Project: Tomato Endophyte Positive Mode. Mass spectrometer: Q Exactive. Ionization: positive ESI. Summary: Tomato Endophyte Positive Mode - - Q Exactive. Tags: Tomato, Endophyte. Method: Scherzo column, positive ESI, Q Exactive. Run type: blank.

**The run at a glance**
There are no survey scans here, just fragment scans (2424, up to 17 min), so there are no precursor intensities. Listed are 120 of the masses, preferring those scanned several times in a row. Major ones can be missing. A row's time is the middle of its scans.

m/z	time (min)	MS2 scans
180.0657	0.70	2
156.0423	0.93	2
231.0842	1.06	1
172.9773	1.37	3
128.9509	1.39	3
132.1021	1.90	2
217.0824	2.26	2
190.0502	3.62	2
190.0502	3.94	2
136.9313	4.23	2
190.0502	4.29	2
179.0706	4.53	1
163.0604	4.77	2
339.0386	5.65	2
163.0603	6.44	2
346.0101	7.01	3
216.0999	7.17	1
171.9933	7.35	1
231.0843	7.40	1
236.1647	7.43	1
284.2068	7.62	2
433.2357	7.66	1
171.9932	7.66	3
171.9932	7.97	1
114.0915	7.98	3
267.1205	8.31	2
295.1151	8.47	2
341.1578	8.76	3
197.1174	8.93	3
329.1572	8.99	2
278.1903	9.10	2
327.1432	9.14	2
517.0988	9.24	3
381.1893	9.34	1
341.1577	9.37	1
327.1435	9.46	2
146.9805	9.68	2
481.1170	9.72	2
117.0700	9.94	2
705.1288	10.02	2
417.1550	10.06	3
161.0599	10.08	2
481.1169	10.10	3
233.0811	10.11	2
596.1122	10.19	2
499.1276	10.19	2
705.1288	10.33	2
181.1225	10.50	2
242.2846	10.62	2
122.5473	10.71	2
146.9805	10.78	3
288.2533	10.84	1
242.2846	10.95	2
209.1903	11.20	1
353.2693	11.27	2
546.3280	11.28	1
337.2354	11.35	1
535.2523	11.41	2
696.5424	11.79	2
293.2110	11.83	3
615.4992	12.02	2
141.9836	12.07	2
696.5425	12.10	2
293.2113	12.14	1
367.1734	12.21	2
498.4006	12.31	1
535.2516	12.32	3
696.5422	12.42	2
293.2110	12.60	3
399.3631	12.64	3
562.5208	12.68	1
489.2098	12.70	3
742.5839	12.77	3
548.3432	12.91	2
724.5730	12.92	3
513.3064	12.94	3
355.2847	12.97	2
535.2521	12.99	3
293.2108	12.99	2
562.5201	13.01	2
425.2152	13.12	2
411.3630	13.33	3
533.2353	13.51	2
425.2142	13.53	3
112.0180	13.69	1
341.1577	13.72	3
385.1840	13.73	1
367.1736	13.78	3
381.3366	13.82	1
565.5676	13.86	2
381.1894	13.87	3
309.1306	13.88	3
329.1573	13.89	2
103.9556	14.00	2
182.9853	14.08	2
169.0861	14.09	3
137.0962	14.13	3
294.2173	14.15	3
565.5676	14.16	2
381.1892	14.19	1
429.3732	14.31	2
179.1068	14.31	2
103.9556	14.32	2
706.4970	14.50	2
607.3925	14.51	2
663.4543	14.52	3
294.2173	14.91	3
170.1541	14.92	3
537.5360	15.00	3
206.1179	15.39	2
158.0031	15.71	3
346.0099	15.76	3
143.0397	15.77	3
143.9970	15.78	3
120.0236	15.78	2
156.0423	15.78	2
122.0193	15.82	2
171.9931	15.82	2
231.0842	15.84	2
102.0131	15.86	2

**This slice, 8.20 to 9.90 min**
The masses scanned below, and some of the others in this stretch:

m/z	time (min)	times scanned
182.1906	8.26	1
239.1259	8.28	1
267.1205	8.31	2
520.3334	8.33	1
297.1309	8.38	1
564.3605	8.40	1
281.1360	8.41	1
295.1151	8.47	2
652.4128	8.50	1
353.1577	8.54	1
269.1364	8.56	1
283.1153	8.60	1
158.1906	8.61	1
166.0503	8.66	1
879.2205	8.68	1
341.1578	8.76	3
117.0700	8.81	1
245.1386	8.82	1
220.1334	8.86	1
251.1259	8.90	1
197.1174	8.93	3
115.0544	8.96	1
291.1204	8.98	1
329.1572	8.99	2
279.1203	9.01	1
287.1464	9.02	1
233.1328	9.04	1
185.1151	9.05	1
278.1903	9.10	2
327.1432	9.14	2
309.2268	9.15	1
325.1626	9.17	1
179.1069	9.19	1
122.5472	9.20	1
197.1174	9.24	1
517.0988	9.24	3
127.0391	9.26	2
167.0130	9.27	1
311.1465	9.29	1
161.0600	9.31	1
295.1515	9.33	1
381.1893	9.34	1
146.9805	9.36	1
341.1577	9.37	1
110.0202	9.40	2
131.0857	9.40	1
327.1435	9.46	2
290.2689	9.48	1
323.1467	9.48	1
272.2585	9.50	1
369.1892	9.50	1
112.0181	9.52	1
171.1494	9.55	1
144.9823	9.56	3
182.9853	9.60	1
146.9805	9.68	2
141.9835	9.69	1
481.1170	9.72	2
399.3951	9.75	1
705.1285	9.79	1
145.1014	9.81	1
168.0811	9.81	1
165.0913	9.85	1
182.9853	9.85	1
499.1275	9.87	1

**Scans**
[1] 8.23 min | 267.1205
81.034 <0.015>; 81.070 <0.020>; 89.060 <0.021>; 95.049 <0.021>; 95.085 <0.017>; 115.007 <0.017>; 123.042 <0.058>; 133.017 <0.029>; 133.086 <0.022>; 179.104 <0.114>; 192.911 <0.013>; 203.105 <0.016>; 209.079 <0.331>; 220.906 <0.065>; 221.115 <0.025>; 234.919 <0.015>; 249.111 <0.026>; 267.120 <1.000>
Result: C12H20NaO5+; most likely C12H20O5 as [M+Na]+. No structure assigned.
Fragment ions: 81.034 = C5H5O+; 81.070 = C6H9+; 89.060 = C4H9O2+; 95.049 = C6H7O+; 95.085 = C7H11+; 123.042 = C5H8NaO2+; 133.086 = C6H13O3+; 179.104 = C9H16NaO2+ loss of C3H4O3; 203.105 = C11H16NaO2+ loss of CH2O2 + H2O; 209.079 = C9H14NaO4+ loss of C3H6O; 221.115 = C11H18NaO3+ loss of CH2O2; 249.111 = C12H18NaO4+ loss of H2O; 267.120 = precursor

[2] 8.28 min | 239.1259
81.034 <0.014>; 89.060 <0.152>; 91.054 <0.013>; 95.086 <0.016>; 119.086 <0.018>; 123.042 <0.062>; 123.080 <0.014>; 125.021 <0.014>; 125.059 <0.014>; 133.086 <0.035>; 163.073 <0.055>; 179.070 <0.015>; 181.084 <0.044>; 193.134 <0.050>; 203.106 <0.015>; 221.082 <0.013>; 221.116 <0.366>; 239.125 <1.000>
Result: C11H20NaO4+; most likely C11H20O4 as [M+Na]+. No structure assigned.
Fragment ions: 89.060 = C4H9O2+; 95.086 = C7H11+; 119.086 = C9H11+; 123.042 = C5H8NaO2+; 133.086 = C6H13O3+; 163.073 = C8H12NaO2+ loss of C3H8O2; 181.084 = C8H14NaO3+ loss of C3H6O; 221.116 = C11H18NaO3+ loss of H2O; 239.125 = precursor

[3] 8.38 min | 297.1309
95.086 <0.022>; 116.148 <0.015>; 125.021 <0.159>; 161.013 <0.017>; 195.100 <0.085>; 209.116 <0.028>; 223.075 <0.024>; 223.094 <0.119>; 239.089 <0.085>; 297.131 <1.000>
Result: Small ions: 95.086 C7H11+. Candidate ion formulas, none certain: C13H22NaO6+ 0.17. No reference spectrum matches.

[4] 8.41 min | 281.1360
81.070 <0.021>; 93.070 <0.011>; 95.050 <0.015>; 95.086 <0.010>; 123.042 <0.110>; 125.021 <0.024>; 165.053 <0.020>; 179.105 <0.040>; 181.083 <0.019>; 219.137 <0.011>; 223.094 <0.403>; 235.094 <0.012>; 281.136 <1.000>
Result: C13H22NaO5+; most likely C13H22O5 as [M+Na]+. No structure assigned.
Fragment ions: 81.070 = C6H9+; 123.042 = C5H8NaO2+; 125.021 = C4H6NaO3+; 165.053 = C7H10NaO3+; 179.105 = C9H16NaO2+; 181.083 = C8H14NaO3+; 223.094 = C10H16NaO4+ loss of C3H6O; 281.136 = precursor

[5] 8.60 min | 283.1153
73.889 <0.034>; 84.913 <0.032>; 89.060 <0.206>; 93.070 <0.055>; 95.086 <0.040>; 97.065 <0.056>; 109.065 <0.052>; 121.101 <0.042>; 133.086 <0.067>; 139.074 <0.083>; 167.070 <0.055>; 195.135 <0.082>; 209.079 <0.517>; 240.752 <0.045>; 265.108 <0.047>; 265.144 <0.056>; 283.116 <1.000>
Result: C12H20NaO6+; most likely C12H20O6 as [M+Na]+. No structure assigned.
Fragment ions: 89.060 = C4H9O2+; 93.070 = C7H9+; 95.086 = C7H11+; 97.065 = C6H9O+; 109.065 = C7H9O+; 121.101 = C9H13+; 133.086 = C6H13O3+; 139.074 = C6H12NaO2+; 167.070 = C9H11O3+; 195.135 = C10H20NaO2+ loss of C2O4; 209.079 = C9H14NaO4+ loss of C3H6O2; 283.116 = precursor

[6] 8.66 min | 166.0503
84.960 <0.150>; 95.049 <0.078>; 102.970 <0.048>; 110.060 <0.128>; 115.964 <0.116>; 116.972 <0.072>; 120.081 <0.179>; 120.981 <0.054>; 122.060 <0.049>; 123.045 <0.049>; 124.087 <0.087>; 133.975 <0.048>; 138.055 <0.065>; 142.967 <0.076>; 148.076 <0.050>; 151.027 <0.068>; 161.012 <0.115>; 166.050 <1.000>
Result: Ion formula C8H8NO3+; adduct and structure open.

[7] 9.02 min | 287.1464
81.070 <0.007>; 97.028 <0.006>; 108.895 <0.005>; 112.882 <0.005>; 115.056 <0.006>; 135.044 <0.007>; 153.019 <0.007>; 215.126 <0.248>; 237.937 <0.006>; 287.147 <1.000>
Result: C12H24NaO6+; most likely C12H24O6 as [M+Na]+. No structure assigned. Class: Carboxylic acids and derivatives.
Chance of each structure for C12H24O6 [M+Na]+: 3-[2-[2-(2-propoxyethoxy)ethoxy]ethoxy]propanoic acid, CCCOCCOCCOCCOCCC(=O)O 0.44; not listed 0.56
Fragment ions: 215.126 = C9H20NaO4+ loss of C3H4O2; 287.147 = precursor

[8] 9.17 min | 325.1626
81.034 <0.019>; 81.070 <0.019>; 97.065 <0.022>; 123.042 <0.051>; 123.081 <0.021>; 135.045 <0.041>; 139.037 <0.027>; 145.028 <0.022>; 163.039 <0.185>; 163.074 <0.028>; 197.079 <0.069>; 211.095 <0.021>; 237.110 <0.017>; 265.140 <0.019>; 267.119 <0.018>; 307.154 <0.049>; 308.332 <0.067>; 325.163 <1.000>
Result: C15H26NaO6+; most likely C15H26O6 as [M+Na]+. No structure assigned.
Fragment ions: 81.034 = C5H5O+; 81.070 = C6H9+; 97.065 = C6H9O+; 123.042 = C5H8NaO2+; 123.081 = C8H11O+; 135.045 = C8H7O2+; 139.037 = C5H8NaO3+; 145.028 = C9H5O2+; 163.039 = C9H7O3+; 163.074 = C8H12NaO2+; 197.079 = C8H14NaO4+; 211.095 = C9H16NaO4+; 237.110 = C11H18NaO4+ loss of C4H8O2; 265.140 = C13H22NaO4+ loss of C2H4O2; 307.154 = C15H24NaO5+ loss of H2O; 325.163 = precursor

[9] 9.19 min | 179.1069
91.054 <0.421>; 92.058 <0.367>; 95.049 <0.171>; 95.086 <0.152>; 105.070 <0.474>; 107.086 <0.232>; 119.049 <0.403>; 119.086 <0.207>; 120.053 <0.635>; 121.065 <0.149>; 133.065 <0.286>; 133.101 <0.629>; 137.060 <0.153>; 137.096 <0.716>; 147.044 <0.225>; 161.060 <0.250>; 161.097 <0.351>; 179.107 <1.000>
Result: C11H15O2+; most likely C11H14O2 as [M+H]+. No structure assigned.
Chance of each structure: Loliolide, CC1(C)CC(O)CC2(C)OC(=O)C=C12 as [M+H-H2O]+ 0.19; 4a,7-dimethyl-6,8a-dihydro-5H-chromen-2-one, CC1=CC2OC(=O)C=CC2(C)CC1 as [M+H]+ 0.04; not listed 0.77
Fragment ions: 91.054 = C7H7+ loss of C4H8O2; 95.049 = C6H7O+ loss of C5H8O; 95.086 = C7H11+ loss of C4H4O2; 105.070 = C8H9+ loss of C3H6O2; 107.086 = C8H11+ loss of C3H4O2; 119.049 = C8H7O+ loss of C3H8O; 119.086 = C9H11+ loss of C2H4O2; 121.065 = C8H9O+ loss of C3H6O; 133.065 = C9H9O+ loss of C2H6O; 133.101 = C10H13+ loss of CH2O2; 137.060 = C8H9O2+ loss of C3H6; 137.096 = C9H13O+ loss of C2H2O; 161.097 = C11H13O+ loss of H2O; 179.107 = precursor

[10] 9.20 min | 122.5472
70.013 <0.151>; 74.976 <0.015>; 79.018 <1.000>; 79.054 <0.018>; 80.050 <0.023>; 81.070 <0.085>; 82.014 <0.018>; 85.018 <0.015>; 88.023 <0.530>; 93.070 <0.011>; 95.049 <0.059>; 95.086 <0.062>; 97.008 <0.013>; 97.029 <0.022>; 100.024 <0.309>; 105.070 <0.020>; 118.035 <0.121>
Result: No confident formula. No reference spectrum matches.

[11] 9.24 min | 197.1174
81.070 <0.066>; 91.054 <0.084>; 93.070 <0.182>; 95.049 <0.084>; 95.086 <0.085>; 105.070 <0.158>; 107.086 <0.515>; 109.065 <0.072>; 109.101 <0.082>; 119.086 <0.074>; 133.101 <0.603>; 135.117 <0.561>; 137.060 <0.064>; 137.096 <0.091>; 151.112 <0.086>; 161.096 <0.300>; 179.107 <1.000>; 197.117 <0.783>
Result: [M+H]+ of Loliolide (C11H16O3); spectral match. CC1(C)CC(O)CC2(C)OC(=O)C=C12. (Benzofurans).
Fragment ions: 81.070 = C6H9+; 91.054 = C7H7+; 93.070 = C7H9+; 95.049 = C6H7O+; 95.086 = C7H11+; 105.070 = C8H9+ loss of C3H8O3; 107.086 = C8H11+ loss of C3H6O3; 109.065 = C7H9O+ loss of C4H8O2; 109.101 = C8H13+ loss of C3H4O3; 119.086 = C9H11+ loss of C2H6O3; 133.101 = C10H13+ loss of CH2O2 + H2O; 135.117 = C10H15+ loss of CH2O3; 137.060 = C8H9O2+ loss of C3H8O; 137.096 = C9H13O+ loss of C2H4O2; 151.112 = C10H15O+ loss of CH2O2; 161.096 = C11H13O+ loss of 2 H2O; 179.107 = C11H15O2+ loss of H2O; 197.117 = precursor

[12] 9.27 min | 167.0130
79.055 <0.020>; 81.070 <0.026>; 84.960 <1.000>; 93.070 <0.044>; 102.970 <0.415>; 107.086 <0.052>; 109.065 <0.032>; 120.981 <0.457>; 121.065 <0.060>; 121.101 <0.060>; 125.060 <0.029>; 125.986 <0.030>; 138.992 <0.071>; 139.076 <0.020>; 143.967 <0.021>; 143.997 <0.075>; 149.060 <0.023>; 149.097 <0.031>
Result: Reads as inorganic or metal-containing ion.

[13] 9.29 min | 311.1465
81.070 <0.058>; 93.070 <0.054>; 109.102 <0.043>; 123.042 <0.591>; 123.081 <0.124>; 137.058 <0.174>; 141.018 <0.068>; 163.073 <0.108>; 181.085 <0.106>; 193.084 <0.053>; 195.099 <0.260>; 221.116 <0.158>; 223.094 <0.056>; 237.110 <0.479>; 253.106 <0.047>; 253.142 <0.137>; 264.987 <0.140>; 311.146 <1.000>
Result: C14H24NaO6+; most likely C14H24O6 as [M+Na]+. No structure assigned.
Fragment ions: 81.070 = C6H9+; 93.070 = C7H9+; 109.102 = C8H13+; 123.042 = C5H8NaO2+; 123.081 = C8H11O+; 137.058 = C6H10NaO2+; 141.018 = C6H5O4+; 163.073 = C8H12NaO2+; 181.085 = C8H14NaO3+; 193.084 = C9H14NaO3+; 195.099 = C9H16NaO3+; 221.116 = C11H18NaO3+ loss of C3H6O3; 223.094 = C10H16NaO4+ loss of C4H8O2; 237.110 = C11H18NaO4+ loss of C3H6O2; 253.106 = C11H18NaO5+ loss of C3H6O; 253.142 = C12H22NaO4+ loss of C2H2O2; 311.146 = precursor

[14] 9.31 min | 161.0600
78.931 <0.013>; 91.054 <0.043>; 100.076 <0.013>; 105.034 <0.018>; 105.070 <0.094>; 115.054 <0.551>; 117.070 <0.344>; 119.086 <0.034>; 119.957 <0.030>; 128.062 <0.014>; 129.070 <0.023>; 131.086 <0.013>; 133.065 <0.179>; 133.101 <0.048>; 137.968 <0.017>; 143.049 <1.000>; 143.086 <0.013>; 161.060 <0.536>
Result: C10H9O2+; most likely C10H8O2 as [M+H]+. No structure assigned.
Fragment ions: 91.054 = C7H7+ loss of C3H2O2; 105.070 = C8H9+ loss of C2O2; 115.054 = C9H7+ loss of CH2O2; 117.070 = C9H9+ loss of CO2; 133.065 = C9H9O+ loss of CO; 143.049 = C10H7O+ loss of H2O; 161.060 = precursor

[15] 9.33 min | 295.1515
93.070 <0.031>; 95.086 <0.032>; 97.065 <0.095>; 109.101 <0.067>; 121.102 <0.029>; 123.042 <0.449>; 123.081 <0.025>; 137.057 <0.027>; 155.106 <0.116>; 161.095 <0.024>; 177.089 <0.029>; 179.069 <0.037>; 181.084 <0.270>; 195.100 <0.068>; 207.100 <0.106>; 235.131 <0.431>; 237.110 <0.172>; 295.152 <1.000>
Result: C14H24NaO5+; most likely C14H24O5 as [M+Na]+. No structure assigned.
Fragment ions: 93.070 = C7H9+; 95.086 = C7H11+; 97.065 = C6H9O+; 109.101 = C8H13+; 121.102 = C9H13+; 123.042 = C5H8NaO2+; 123.081 = C8H11O+; 137.057 = C6H10NaO2+; 155.106 = C9H15O2+; 161.095 = C9H14NaO+; 177.089 = C9H14NaO2+; 179.069 = C8H12NaO3+; 181.084 = C8H14NaO3+; 195.100 = C9H16NaO3+; 207.100 = C10H16NaO3+ loss of C4H8O2; 235.131 = C12H20NaO3+ loss of C2H4O2; 237.110 = C11H18NaO4+ loss of C3H6O; 295.152 = precursor

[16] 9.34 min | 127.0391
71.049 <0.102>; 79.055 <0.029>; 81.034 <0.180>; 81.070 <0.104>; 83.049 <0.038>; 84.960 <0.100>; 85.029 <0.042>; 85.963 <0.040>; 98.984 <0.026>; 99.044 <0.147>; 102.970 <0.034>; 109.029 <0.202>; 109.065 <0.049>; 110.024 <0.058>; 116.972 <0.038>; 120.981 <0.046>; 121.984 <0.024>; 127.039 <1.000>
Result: Ion formula C6H7O3+; adduct and structure open. This scan alone may not settle the call.
Fragment ions: 71.049 = C4H7O+ loss of C2O2; 81.034 = C5H5O+ loss of CH2O2; 83.049 = C5H7O+ loss of CO2; 85.029 = C4H5O2+ loss of C2H2O; 99.044 = C5H7O2+ loss of CO; 109.029 = C6H5O2+ loss of H2O; 127.039 = precursor

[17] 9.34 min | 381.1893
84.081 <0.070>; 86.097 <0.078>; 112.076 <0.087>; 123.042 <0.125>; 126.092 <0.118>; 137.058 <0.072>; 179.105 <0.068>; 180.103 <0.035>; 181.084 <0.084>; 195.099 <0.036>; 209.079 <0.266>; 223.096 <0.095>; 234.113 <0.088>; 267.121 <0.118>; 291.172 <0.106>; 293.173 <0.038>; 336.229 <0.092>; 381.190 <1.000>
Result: Small ions: 112.076 C6H10NO+, 86.097 C5H12N+, 84.081 C5H10N+. No confident formula. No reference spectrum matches.

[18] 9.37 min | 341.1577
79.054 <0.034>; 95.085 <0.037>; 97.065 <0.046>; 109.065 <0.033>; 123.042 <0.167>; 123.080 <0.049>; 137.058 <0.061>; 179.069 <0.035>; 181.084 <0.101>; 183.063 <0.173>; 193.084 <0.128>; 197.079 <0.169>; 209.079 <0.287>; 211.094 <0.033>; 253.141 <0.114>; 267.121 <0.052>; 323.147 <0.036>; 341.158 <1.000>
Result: Ion formula probably C15H26NaO7+.
Fragment ions: 79.054 = C6H7+; 95.085 = C7H11+; 97.065 = C6H9O+; 109.065 = C7H9O+; 123.042 = C5H8NaO2+; 123.080 = C8H11O+; 137.058 = C6H10NaO2+; 179.069 = C8H12NaO3+; 181.084 = C8H14NaO3+; 183.063 = C7H12NaO4+; 193.084 = C9H14NaO3+; 197.079 = C8H14NaO4+; 209.079 = C9H14NaO4+; 211.094 = C9H16NaO4+; 253.141 = C12H22NaO4+ loss of C3H4O3; 267.121 = C12H20NaO5+ loss of C3H6O2; 323.147 = C15H24NaO6+ loss of H2O; 341.158 = precursor

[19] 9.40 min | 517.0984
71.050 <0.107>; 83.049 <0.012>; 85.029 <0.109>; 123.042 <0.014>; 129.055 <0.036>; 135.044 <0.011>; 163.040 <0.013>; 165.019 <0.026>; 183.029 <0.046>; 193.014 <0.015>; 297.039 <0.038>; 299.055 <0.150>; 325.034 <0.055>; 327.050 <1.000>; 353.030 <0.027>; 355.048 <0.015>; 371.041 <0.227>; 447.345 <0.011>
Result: Losses from the precursor: C6H10O4 to 371.041. Candidate ion formulas, none certain: C24H21O13+ 0.67. Assuming C24H21O13+: assigned ions: 371.041 C18H11O9+, 327.050 C17H11O7+, 325.034 C17H9O7+, 299.055 C16H11O6+, 183.029 C8H7O5+, 85.029 C4H5O2+, 71.050 C4H7O+. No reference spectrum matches.

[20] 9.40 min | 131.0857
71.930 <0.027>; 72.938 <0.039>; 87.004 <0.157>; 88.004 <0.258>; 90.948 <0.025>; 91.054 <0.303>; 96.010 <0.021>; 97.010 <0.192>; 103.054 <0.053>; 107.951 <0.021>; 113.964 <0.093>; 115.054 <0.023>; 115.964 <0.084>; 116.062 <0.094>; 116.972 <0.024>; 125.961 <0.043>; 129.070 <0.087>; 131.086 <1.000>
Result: Ion formula probably C10H11+.

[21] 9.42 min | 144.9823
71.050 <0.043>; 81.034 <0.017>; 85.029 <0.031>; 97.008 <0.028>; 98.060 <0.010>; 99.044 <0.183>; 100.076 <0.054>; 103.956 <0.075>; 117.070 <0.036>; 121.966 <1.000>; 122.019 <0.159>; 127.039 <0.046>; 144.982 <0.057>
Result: Reads as inorganic or metal-containing ion.

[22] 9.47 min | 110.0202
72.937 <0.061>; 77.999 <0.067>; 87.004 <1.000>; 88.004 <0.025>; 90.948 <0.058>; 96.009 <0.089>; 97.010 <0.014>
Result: Reads as inorganic or metal-containing ion.

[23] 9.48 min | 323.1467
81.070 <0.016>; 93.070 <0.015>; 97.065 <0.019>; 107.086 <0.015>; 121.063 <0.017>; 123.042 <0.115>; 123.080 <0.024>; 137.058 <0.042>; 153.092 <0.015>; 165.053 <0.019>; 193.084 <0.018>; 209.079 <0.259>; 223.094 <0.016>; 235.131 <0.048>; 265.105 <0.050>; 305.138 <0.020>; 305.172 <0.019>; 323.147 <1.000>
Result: C15H24NaO6+; most likely C15H24O6 as [M+Na]+. No structure assigned.
Fragment ions: 81.070 = C6H9+; 93.070 = C7H9+; 97.065 = C6H9O+; 107.086 = C8H11+; 121.063 = C6H10NaO+; 123.042 = C5H8NaO2+; 123.080 = C8H11O+; 137.058 = C6H10NaO2+; 153.092 = C9H13O2+; 165.053 = C7H10NaO3+; 193.084 = C9H14NaO3+; 209.079 = C9H14NaO4+; 223.094 = C10H16NaO4+; 235.131 = C12H20NaO3+ loss of C3H4O3; 265.105 = C12H18NaO5+ loss of C3H6O; 323.147 = precursor

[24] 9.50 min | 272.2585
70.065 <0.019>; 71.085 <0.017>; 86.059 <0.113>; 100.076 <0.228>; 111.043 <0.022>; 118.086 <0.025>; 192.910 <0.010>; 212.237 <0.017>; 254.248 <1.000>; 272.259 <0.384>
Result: C16H34NO2+; most likely C16H33NO2 as [M+H]+. No structure assigned.
Chance of each structure for C16H33NO2 [M+H]+: CCCCCCCCCCCCN1CCOC(O)C1 (in silico) 0.11; not listed 0.89
Fragment ions: 86.059 = C4H8NO+; 100.076 = C5H10NO+; 254.248 = C16H32NO+ loss of H2O; 272.259 = precursor

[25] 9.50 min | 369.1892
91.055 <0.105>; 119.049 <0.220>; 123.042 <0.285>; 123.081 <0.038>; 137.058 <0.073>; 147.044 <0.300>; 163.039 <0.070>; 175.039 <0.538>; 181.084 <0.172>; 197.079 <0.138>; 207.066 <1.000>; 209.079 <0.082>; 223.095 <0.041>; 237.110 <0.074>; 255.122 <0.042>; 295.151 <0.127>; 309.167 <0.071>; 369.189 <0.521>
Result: C17H30NaO7+; most likely C17H30O7 as [M+Na]+. No structure assigned. This scan alone may not settle the call.
Fragment ions: 91.055 = C7H7+; 119.049 = C8H7O+; 123.042 = C5H8NaO2+; 137.058 = C6H10NaO2+; 147.044 = C9H7O2+; 163.039 = C9H7O3+; 175.039 = C10H7O3+; 181.084 = C8H14NaO3+; 197.079 = C8H14NaO4+; 209.079 = C9H14NaO4+; 223.095 = C10H16NaO4+; 237.110 = C11H18NaO4+; 255.122 = C11H20NaO5+; 295.151 = C14H24NaO5+ loss of C3H6O2; 309.167 = C15H26NaO5+ loss of C2H4O2; 369.189 = precursor

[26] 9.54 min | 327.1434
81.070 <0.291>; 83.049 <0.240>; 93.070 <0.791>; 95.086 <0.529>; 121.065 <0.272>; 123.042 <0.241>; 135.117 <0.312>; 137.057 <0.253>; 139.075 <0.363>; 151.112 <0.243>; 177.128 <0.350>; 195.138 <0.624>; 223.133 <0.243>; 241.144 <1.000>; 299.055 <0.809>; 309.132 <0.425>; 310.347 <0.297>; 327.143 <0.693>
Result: Ion formula probably C16H23O7+.
Fragment ions: 81.070 = C6H9+; 83.049 = C5H7O+; 93.070 = C7H9+; 95.086 = C7H11+; 121.065 = C8H9O+; 135.117 = C10H15+; 139.075 = C8H11O2+; 151.112 = C10H15O+; 177.128 = C12H17O+; 195.138 = C12H19O2+; 223.133 = C13H19O3+; 241.144 = C13H21O4+ loss of C3H2O3; 309.132 = C16H21O6+ loss of H2O; 327.143 = precursor

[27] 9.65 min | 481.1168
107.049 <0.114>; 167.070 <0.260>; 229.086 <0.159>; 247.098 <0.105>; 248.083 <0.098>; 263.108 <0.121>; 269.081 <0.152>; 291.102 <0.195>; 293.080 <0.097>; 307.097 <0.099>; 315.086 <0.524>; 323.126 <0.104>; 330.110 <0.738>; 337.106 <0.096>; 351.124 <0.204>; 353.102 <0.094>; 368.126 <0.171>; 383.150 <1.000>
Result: Reads as metal adduct ion.

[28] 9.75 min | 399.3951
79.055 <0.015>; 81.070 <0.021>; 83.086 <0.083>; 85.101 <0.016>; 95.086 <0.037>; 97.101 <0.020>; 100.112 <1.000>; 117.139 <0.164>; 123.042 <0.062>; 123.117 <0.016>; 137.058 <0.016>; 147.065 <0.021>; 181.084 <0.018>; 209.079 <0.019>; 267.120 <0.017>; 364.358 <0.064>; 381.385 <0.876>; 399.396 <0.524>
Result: Level 3: related to the [M+H]+ ion of 3-hydroxyoctadecanoyl amylamine, CCCCCCCCCCCCCCCC(O)CC(=O)NCCCCC, with +CH3N (+29.0265 Da). So [M+H]+ of C24H50N2O2. The formula is firmer than the structure.
Fragment ions: 81.070 = C6H9+; 83.086 = C6H11+; 85.101 = C6H13+; 95.086 = C7H11+; 97.101 = C7H13+; 100.112 = C6H14N+; 117.139 = C6H17N2+; 381.385 = C24H49N2O+ loss of H2O; 399.396 = precursor

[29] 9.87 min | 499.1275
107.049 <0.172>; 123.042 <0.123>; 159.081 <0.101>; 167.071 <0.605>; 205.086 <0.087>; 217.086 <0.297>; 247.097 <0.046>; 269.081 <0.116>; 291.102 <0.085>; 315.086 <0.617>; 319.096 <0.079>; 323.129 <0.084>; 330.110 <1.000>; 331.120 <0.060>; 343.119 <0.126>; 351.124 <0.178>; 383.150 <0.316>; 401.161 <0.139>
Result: Candidate ion formulas, none certain: C23H23N4O7S+ 0.12. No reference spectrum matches.

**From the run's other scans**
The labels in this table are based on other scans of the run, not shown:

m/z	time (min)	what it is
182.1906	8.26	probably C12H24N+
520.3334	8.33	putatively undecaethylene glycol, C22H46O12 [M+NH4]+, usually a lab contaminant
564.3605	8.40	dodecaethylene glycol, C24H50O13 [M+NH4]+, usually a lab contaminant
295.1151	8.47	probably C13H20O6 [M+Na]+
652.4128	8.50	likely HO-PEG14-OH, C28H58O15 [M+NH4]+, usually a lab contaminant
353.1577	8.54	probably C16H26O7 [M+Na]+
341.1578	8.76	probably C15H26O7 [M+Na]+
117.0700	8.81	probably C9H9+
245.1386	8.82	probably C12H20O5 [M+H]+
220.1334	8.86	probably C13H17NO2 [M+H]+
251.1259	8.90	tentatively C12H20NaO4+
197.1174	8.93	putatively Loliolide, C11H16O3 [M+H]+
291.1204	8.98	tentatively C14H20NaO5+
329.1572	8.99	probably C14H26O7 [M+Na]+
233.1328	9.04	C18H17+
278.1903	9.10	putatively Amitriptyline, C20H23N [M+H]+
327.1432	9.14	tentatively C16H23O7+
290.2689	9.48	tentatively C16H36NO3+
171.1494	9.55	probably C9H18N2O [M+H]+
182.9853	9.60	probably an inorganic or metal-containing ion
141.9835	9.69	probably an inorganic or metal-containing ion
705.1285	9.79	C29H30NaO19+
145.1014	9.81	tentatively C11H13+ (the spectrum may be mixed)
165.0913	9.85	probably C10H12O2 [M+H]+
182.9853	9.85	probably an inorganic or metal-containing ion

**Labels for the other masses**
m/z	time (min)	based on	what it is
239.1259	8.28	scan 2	probably C11H20O4 [M+Na]+
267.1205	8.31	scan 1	probably C12H20O5 [M+Na]+
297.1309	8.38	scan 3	unlabelled
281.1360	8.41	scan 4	probably C13H22O5 [M+Na]+
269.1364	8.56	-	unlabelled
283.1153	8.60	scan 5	probably C12H20O6 [M+Na]+
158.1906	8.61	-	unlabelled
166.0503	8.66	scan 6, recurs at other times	probably C8H8NO3+ (perhaps background, or a peak's tail)
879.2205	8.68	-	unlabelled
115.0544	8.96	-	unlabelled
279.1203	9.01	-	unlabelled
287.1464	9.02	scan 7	probably C12H24O6 [M+Na]+
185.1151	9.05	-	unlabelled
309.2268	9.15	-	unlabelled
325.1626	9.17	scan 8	probably C15H26O6 [M+Na]+
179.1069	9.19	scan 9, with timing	probably [M+H-H2O]+ of the molecule that gives 197.1174 (putatively Loliolide)
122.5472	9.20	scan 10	unlabelled
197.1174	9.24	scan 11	putatively Loliolide, C11H16O3 [M+H]+
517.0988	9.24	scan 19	unlabelled
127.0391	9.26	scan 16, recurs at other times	probably C6H7O3+ (perhaps background, or a peak's tail)
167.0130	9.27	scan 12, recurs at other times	probably an inorganic or metal-containing ion (perhaps background, or a peak's tail)
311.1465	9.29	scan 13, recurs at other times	probably C14H24O6 [M+Na]+ (perhaps background, or a peak's tail)
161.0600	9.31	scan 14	probably C10H8O2 [M+H]+
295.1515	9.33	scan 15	probably C14H24O5 [M+Na]+
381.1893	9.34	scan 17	unlabelled
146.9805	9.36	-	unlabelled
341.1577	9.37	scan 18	tentatively C15H26NaO7+
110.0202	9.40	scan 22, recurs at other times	probably an inorganic or metal-containing ion (perhaps background, or a peak's tail)
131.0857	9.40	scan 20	tentatively C10H11+
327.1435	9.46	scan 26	tentatively C16H23O7+
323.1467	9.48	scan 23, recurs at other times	probably C15H24O6 [M+Na]+ (perhaps background, or a peak's tail)
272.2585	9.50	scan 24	probably C16H33NO2 [M+H]+
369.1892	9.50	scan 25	probably C17H30O7 [M+Na]+
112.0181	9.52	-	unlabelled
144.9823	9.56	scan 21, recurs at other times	probably an inorganic or metal-containing ion (perhaps background, or a peak's tail)
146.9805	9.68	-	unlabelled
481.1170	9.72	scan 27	probably a metal adduct ion
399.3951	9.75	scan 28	probably C24H50N2O2 [M+H]+
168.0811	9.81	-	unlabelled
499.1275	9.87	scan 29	unlabelled

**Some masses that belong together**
- At 9.24 min, 2 masses probably come from one molecule, putatively Loliolide (C11H16O3): 197.1174 [M+H]+ and 179.1069 [M+H-H2O]+.